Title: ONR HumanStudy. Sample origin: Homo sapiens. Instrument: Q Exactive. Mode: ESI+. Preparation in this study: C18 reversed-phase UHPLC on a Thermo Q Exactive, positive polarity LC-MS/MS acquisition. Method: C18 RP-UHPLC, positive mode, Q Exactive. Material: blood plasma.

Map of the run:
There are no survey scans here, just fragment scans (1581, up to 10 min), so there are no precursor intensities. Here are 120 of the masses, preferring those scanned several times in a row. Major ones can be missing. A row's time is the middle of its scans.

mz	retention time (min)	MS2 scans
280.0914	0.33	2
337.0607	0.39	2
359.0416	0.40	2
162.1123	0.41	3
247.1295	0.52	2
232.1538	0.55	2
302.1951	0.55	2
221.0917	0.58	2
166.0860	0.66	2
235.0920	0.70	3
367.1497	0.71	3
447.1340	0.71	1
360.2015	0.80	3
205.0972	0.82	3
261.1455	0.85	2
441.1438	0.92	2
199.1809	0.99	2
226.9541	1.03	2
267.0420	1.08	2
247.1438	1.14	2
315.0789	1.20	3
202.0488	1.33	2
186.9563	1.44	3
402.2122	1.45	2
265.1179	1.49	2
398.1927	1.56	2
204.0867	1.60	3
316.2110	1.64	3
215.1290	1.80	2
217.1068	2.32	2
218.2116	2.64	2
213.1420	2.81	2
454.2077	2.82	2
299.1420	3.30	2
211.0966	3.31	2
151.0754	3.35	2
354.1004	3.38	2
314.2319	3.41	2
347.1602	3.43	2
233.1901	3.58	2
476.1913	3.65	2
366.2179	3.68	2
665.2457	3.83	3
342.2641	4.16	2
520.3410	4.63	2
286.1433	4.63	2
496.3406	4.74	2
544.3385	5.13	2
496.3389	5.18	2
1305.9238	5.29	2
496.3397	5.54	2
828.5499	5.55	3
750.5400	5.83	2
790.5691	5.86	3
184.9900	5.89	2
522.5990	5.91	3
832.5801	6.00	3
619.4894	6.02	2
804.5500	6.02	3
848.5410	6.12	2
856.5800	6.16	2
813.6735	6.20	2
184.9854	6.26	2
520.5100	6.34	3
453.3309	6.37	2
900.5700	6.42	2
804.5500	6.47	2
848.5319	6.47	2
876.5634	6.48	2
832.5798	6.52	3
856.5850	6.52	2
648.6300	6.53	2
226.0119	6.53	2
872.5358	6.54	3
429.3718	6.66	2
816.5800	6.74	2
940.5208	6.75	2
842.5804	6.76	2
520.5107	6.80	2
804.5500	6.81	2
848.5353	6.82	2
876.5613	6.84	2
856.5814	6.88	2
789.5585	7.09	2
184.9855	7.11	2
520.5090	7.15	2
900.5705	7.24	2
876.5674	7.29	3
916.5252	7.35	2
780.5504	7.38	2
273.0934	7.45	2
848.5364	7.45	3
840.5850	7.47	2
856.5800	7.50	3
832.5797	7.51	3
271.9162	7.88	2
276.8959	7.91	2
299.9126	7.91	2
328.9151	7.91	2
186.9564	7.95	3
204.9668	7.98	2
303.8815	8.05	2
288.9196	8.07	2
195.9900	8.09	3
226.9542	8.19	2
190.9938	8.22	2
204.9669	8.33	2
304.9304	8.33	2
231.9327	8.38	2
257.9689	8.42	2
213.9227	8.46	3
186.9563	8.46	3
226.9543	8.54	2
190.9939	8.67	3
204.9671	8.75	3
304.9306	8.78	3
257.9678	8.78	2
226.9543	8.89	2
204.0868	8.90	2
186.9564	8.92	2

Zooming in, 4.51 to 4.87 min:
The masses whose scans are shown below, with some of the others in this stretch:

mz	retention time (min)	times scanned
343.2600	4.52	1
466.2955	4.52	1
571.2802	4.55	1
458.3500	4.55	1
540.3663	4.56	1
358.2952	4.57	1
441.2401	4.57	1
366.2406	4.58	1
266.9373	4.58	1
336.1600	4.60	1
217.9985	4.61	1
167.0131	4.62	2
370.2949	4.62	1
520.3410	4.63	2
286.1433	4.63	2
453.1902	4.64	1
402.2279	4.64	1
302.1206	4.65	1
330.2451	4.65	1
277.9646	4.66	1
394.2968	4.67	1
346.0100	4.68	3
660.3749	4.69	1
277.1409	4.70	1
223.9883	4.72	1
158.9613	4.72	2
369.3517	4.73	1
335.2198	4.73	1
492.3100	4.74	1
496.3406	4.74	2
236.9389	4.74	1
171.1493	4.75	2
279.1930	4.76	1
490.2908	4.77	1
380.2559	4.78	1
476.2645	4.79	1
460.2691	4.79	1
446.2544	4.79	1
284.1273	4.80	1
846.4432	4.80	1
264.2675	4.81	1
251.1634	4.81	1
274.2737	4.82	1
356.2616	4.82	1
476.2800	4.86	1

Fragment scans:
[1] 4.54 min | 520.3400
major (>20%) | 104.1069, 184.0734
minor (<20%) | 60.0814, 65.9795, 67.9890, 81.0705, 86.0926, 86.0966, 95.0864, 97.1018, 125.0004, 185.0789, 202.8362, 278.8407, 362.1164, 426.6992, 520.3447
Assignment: lysophosphatidylcholine; LPC 18:2; C26H50NO7P; [M+H]+.
Fragment ions:
- 86.0966 C5H12N+
- 95.0864 C7H11+
- 104.1069 C5H14NO+
- 184.0734 C5H15NO4P+
- 520.3447 precursor

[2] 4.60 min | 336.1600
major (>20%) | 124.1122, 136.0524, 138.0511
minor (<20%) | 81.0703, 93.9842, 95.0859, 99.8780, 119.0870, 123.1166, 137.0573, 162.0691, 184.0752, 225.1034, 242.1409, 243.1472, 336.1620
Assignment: Tentative composition C15H27ClNO5+.
Fragment ions:
- 123.1166 C9H15+
- 124.1122 C8H14N+
- 136.0524 C5H11ClNO+
Structure candidates for C15H26ClNO5 [M+H]+, most likely first:
- CC1(C)CC(OC(=O)CCC(=O)O)CC(C)(C)N1OCCCl (in silico) (0.15)
- none of these (0.85)

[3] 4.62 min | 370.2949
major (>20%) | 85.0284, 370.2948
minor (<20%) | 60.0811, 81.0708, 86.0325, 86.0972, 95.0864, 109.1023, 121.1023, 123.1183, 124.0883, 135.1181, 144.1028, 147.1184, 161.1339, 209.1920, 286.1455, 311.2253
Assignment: C21H40NO4+; most likely C21H40NO4 as [M]+. No structure assigned. Likely class: Fatty Acyls.
Fragment ions:
- 60.0811 C3H10N+
- 81.0708 C6H9+
- 85.0284 C4H5O2+
- 86.0972 C5H12N+
- 95.0864 C7H11+
- 370.2948 precursor

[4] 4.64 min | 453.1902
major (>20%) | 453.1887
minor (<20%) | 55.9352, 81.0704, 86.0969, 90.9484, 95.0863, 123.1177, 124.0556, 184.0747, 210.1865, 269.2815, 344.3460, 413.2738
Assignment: By mass alone: 123.1177 C9H15+, 95.0863 C7H11+, 86.0969 C5H12N+, 81.0704 C6H9+. No formula scored well. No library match.

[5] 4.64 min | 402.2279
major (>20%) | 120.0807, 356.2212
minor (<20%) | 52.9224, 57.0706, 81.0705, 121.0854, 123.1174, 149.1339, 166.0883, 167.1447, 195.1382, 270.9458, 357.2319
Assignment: C23H32NO5+; most likely C23H31NO5 as [M+H]+. No structure assigned. Likely class: Carboxylic acids and derivatives.
Fragment ions:
- 120.0807 C8H10N+
- 195.1382 C12H19O2+
- 356.2212 C22H30NO3+ (CH2O2 lost)
- 357.2319 C22H31NO3+•

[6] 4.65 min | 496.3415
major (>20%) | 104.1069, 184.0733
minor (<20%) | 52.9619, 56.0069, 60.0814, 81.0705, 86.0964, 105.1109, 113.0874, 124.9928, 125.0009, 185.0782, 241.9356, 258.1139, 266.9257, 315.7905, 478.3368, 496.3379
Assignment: Lipid: LPC 16:0 (C24H50NO7P, [M+H]+).
Fragment ions:
- 60.0814 C3H10N+
- 86.0964 C5H12N+
- 104.1069 C5H14NO+
- 184.0733 C5H15NO4P+
- 496.3379 precursor

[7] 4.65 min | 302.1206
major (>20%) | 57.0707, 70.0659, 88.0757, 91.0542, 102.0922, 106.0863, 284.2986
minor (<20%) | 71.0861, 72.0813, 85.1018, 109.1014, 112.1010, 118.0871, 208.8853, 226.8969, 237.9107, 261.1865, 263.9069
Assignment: By mass alone: 118.0871 C5H12NO2+, 109.1014 C8H13+, 106.0863 C4H12NO2+, 102.0922 C5H12NO+, 91.0542 C7H7+, 88.0757 C4H10NO+, 85.1018 C6H13+, 72.0813 C4H10N+, 71.0861 C5H11+, 70.0659 C4H8N+, 57.0707 C4H9+. No formula scored well. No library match.

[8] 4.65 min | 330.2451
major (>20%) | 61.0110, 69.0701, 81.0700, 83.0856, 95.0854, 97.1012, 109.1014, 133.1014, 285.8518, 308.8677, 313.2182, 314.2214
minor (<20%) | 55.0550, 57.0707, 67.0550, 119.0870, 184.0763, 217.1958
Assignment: Neutral losses: NH3 to 313.2182. By mass alone: 133.1014 C10H13+, 109.1014 C8H13+, 97.1012 C7H13+, 95.0854 C7H11+, 83.0856 C6H11+, 81.0700 C6H9+, 69.0701 C5H9+, 67.0550 C5H7+, 57.0707 C4H9+, 55.0550 C4H7+. Candidate ion formulas, none certain: C18H36NO2S+ 0.30. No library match.

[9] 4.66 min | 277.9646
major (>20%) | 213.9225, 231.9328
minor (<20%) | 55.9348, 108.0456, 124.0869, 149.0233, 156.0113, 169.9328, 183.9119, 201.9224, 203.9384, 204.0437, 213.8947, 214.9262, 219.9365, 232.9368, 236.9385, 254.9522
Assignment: Reads as inorganic or metal-containing ion.

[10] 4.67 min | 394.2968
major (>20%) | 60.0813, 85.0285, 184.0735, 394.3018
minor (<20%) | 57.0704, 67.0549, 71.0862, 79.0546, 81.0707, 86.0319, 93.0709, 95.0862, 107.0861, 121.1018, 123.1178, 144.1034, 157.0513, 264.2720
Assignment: By mass alone: 121.1018 C9H13+, 95.0862 C7H11+, 93.0709 C7H9+, 85.0285 C4H5O2+, 81.0707 C6H9+, 79.0546 C6H7+, 67.0549 C5H7+, 60.0813 C3H10N+. Candidate ion formulas, none certain: C23H40NO4+ 0.49. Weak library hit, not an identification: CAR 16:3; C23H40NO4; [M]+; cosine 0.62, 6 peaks.

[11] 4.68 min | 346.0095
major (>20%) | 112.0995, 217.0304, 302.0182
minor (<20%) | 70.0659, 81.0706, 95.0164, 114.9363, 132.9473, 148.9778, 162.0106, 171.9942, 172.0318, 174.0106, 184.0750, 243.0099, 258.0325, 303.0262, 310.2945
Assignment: Reads as metal adduct ion.

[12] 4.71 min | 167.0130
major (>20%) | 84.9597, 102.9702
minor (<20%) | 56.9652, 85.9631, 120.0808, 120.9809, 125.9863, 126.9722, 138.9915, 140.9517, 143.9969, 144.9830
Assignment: Reads as inorganic or metal-containing ion.

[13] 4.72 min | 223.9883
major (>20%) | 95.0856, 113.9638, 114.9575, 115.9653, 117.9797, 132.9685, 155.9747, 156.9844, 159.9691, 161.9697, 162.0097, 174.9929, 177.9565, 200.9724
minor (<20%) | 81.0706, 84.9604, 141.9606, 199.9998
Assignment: Reads as inorganic or metal-containing ion. This scan alone may not settle the call.

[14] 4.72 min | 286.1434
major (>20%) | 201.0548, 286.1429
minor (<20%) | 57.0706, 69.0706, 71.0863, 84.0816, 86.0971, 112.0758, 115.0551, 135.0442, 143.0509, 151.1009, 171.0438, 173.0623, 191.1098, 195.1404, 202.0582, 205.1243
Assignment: [M+H]+, C17H19NO3, O=C(C=CC=Cc1ccc2c(c1)OCO2)N1CCCCC1, Piperine [level 2]. Class: Alkaloids and derivatives.
Fragment ions:
- 69.0706 C5H9+
- 84.0816 C5H10N+ tetrahydropyridinium (piperidine type)
- 86.0971 C5H12N+ from *N1CCCCC1
- 112.0758 C6H10NO+ from *C(=O)N1CCCCC1
- 115.0551 C9H7+
- 135.0442 C8H7O2+
- 171.0438 C11H7O2+
- 201.0548 C12H9O3+ from *C(=O)C=CC=Cc1ccc2c(c1)OCO2
- 286.1429 precursor

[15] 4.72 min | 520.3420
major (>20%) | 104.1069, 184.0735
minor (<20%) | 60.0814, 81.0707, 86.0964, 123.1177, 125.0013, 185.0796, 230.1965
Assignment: LPC 18:2, C26H50NO7P, [M+H]+; lysophosphatidylcholine by its class-specific fragments. The chain is known only by its carbons and double bonds.
Fragment ions:
- 86.0964 C5H12N+
- 104.1069 C5H14NO+
- 184.0735 C5H15NO4P+

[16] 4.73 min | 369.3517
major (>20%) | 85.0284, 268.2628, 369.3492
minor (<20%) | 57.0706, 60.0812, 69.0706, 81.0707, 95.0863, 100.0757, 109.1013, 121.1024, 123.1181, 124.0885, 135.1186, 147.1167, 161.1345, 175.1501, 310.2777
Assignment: Ion formula C27H45+; adduct and structure open. This scan alone may not settle the call. Some main peaks are unassigned, so the spectrum may be mixed.

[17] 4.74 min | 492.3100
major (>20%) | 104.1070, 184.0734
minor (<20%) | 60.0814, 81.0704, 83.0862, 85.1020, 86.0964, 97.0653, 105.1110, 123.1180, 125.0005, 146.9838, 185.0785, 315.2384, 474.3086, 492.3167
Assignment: A weak lead: LPC 16:2, C24H46NO7P, [M+H]+.
Fragment ions:
- 86.0964 C5H12N+
- 104.1070 C5H14NO+
- 125.0005 C2H6O4P+
- 184.0734 C5H15NO4P+

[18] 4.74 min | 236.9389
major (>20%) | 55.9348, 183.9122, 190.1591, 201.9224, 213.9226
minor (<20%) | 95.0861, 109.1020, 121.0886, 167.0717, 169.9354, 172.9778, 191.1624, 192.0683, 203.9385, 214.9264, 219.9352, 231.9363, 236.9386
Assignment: Probably not a sample metabolite as such: iron adduct ion, FeC4H7NO5S+.

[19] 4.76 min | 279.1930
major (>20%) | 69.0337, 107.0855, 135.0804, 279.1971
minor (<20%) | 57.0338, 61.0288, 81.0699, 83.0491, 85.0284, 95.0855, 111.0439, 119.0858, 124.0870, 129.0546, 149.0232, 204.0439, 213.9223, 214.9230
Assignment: Tentative composition C20H24N+. What was isolated is the M+1 isotope of that ion.

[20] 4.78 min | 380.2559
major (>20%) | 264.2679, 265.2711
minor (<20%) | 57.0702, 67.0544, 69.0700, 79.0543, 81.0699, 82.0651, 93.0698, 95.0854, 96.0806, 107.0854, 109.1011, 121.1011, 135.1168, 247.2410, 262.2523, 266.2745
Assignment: Likely the lipid SPBP 18:1;O2 (C18H38NO5P, [M+H]+).

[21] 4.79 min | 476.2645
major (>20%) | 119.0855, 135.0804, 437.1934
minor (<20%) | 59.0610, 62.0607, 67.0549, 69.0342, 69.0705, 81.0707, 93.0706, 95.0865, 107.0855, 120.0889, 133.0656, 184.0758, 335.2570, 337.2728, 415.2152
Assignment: By mass alone: 119.0855 C9H11+, 107.0855 C8H11+, 95.0865 C7H11+, 81.0707 C6H9+, 69.0705 C5H9+, 62.0607 C2H8NO+. No formula scored well. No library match.

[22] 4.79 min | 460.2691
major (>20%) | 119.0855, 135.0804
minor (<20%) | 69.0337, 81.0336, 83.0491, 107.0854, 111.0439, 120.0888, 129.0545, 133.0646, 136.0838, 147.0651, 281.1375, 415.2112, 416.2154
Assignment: C26H38NO6+; most likely C26H34O6 as [M+NH4]+. No structure assigned. This scan alone may not settle the call.
Fragment ions:
- 107.0854 C8H11+
- 119.0855 C9H11+
- 135.0804 C9H11O+

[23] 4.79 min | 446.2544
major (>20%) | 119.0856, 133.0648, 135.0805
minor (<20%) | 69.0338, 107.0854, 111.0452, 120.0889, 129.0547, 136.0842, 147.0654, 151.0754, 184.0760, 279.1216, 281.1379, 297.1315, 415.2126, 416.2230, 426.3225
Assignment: C25H36NO6+; most likely C25H32O6 as [M+NH4]+. No structure assigned.
Fragment ions:
- 69.0338 C4H5O+
- 107.0854 C8H11+
- 119.0856 C9H11+
- 129.0547 C6H9O3+
- 133.0648 C9H9O+
- 135.0805 C9H11O+
- 279.1216 C15H19O5+
Structure candidates for C25H32O6 [M+NH4]+, most likely first:
- Cc1ccc(C2OC(C(O)CO)C3OC(c4ccc(C)c(C)c4)OC(C)C3O2)cc1C (0.13)
- Cc1ccc(C2OC3COC(c4ccc(C(C)C)cc4)OC3C(C(O)CO)O2)cc1C (0.09)
- Cc1ccc(C2OCC3OC(c4ccc(C(C)C)cc4)OC(C(O)CO)C3O2)cc1C (0.05)
- none of these (0.73)

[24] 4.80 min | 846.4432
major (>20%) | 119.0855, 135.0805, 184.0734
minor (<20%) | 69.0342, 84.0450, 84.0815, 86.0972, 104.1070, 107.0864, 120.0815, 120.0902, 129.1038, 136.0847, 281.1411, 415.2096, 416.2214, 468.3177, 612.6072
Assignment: Tentative composition C48H64NO12+. Another ion of the same compound would help confirm this.
Fragment ions:
- 69.0342 C4H5O+
- 86.0972 C5H12N+
- 104.1070 C5H14NO+
- 119.0855 C9H11+
- 135.0805 C9H11O+
- 415.2096 C24H31O6+
- 468.3177 C22H46NO9+

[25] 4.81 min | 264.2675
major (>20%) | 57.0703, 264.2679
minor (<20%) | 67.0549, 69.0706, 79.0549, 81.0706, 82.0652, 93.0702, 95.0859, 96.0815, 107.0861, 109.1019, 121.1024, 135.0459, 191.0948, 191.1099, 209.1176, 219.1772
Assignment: Ion formula C18H34N+; adduct and structure open. This scan alone may not settle the call.
Fragment ions:
- 57.0703 C4H9+
- 79.0549 C6H7+
- 81.0706 C6H9+
- 82.0652 C5H8N+
- 93.0702 C7H9+
- 95.0859 C7H11+
- 107.0861 C8H11+
- 109.1019 C8H13+
- 264.2679 precursor

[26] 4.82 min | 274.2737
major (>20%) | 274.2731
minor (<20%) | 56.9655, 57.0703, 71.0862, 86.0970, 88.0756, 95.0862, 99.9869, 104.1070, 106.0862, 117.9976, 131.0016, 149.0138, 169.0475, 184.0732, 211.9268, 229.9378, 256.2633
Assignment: Neutral losses: H2O to 256.2633. By mass alone: 106.0862 C4H12NO2+, 104.1070 C5H14NO+, 88.0756 C4H10NO+, 86.0970 C5H12N+, 71.0862 C5H11+, 57.0703 C4H9+. No formula scored well. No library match.

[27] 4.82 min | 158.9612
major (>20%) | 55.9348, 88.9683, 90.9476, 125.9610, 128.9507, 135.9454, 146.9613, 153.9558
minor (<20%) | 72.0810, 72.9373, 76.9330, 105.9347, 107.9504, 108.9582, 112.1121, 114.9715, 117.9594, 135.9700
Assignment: Reads as inorganic or metal-containing ion.

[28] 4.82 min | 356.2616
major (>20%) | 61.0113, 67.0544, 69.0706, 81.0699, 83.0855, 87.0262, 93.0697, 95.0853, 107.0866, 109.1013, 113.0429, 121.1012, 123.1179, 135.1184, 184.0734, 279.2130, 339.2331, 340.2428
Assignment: Candidate ion formulas, none certain: C20H38NO2S+ 0.59. Top candidate: [M+H]+ of C20H37NO2S. Assuming C20H38NO2S+: peaks explained: 339.2331 C20H35O2S+, 279.2130 C18H31S+, 121.1012 C9H13+, 113.0429 C6H9S+, 109.1013 C8H13+, 107.0866 C8H11+, 95.0853 C7H11+, 93.0697 C7H9+, 87.0262 C4H7S+, 83.0855 C6H11+, 81.0699 C6H9+, 69.0706 C5H9+, 67.0544 C5H7+, 61.0113 C2H5S+. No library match.

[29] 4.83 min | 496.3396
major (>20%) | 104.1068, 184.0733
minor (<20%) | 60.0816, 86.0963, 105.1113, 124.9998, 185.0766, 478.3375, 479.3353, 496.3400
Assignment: [M+H]+ of LPC 16:0, C24H50NO7P (rule-based lipid annotation).
Fragment ions:
- 60.0816 C3H10N+
- 86.0963 C5H12N+
- 104.1068 C5H14NO+
- 124.9998 C2H6O4P+
- 184.0733 C5H15NO4P+
- 496.3400 precursor

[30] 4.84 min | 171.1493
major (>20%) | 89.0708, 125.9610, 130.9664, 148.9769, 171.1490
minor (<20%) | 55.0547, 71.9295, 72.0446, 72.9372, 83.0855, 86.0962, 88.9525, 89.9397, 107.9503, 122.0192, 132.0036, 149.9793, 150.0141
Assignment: Tentative composition C9H19N2O+. Some main peaks are unassigned, so the spectrum may be mixed.

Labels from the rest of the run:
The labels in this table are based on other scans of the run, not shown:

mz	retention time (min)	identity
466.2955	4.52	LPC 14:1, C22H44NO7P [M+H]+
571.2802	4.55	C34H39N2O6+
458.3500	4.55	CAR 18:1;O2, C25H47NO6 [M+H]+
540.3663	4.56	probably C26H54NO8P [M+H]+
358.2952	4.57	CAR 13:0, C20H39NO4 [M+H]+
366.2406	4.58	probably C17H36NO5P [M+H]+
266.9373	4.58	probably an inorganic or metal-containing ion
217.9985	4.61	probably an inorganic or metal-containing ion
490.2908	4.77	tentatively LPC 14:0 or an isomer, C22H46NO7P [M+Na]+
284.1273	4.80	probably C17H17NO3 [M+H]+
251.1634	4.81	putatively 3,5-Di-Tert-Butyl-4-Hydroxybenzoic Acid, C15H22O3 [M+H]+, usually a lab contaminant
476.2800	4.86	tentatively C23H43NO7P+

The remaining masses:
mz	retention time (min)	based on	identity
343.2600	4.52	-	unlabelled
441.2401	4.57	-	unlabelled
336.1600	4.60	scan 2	tentatively C15H27ClNO5+
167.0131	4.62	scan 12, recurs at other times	probably an inorganic or metal-containing ion (perhaps background, or a peak's tail)
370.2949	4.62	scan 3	probably C21H40NO4 [M]+
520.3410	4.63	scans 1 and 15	LPC 18:2, C26H50NO7P [M+H]+
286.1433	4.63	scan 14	putatively Piperine, C17H19NO3 [M+H]+
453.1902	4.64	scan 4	unlabelled
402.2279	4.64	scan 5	probably C23H31NO5 [M+H]+
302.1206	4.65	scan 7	unlabelled
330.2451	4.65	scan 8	unlabelled
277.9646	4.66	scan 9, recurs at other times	probably an inorganic or metal-containing ion (perhaps background, or a peak's tail)
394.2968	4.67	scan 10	unlabelled
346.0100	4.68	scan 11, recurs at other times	probably a metal adduct ion (perhaps background, or a peak's tail)
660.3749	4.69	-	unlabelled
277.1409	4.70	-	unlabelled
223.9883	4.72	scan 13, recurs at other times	probably an inorganic or metal-containing ion (perhaps background, or a peak's tail)
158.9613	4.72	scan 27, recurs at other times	probably an inorganic or metal-containing ion (perhaps background, or a peak's tail)
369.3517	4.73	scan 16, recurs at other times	probably C27H45+ (the spectrum may be mixed) (perhaps background, or a peak's tail)
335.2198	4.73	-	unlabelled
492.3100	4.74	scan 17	tentatively LPC 16:2, C24H46NO7P [M+H]+
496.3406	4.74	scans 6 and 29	LPC 16:0, C24H50NO7P [M+H]+
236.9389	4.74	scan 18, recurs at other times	probably an iron adduct ion (perhaps background, or a peak's tail)
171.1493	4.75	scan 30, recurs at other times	tentatively C9H19N2O+ (the spectrum may be mixed) (perhaps background, or a peak's tail)
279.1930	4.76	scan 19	perhaps an isotope peak of C20H24N+
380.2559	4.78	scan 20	likely SPBP 18:1;O2, C18H38NO5P [M+H]+
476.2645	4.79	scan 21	unlabelled
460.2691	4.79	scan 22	probably C26H34O6 [M+NH4]+
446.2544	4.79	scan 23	probably C25H32O6 [M+NH4]+
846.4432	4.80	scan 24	tentatively C48H64NO12+
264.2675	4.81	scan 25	probably C18H34N+
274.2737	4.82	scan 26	unlabelled
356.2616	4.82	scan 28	unlabelled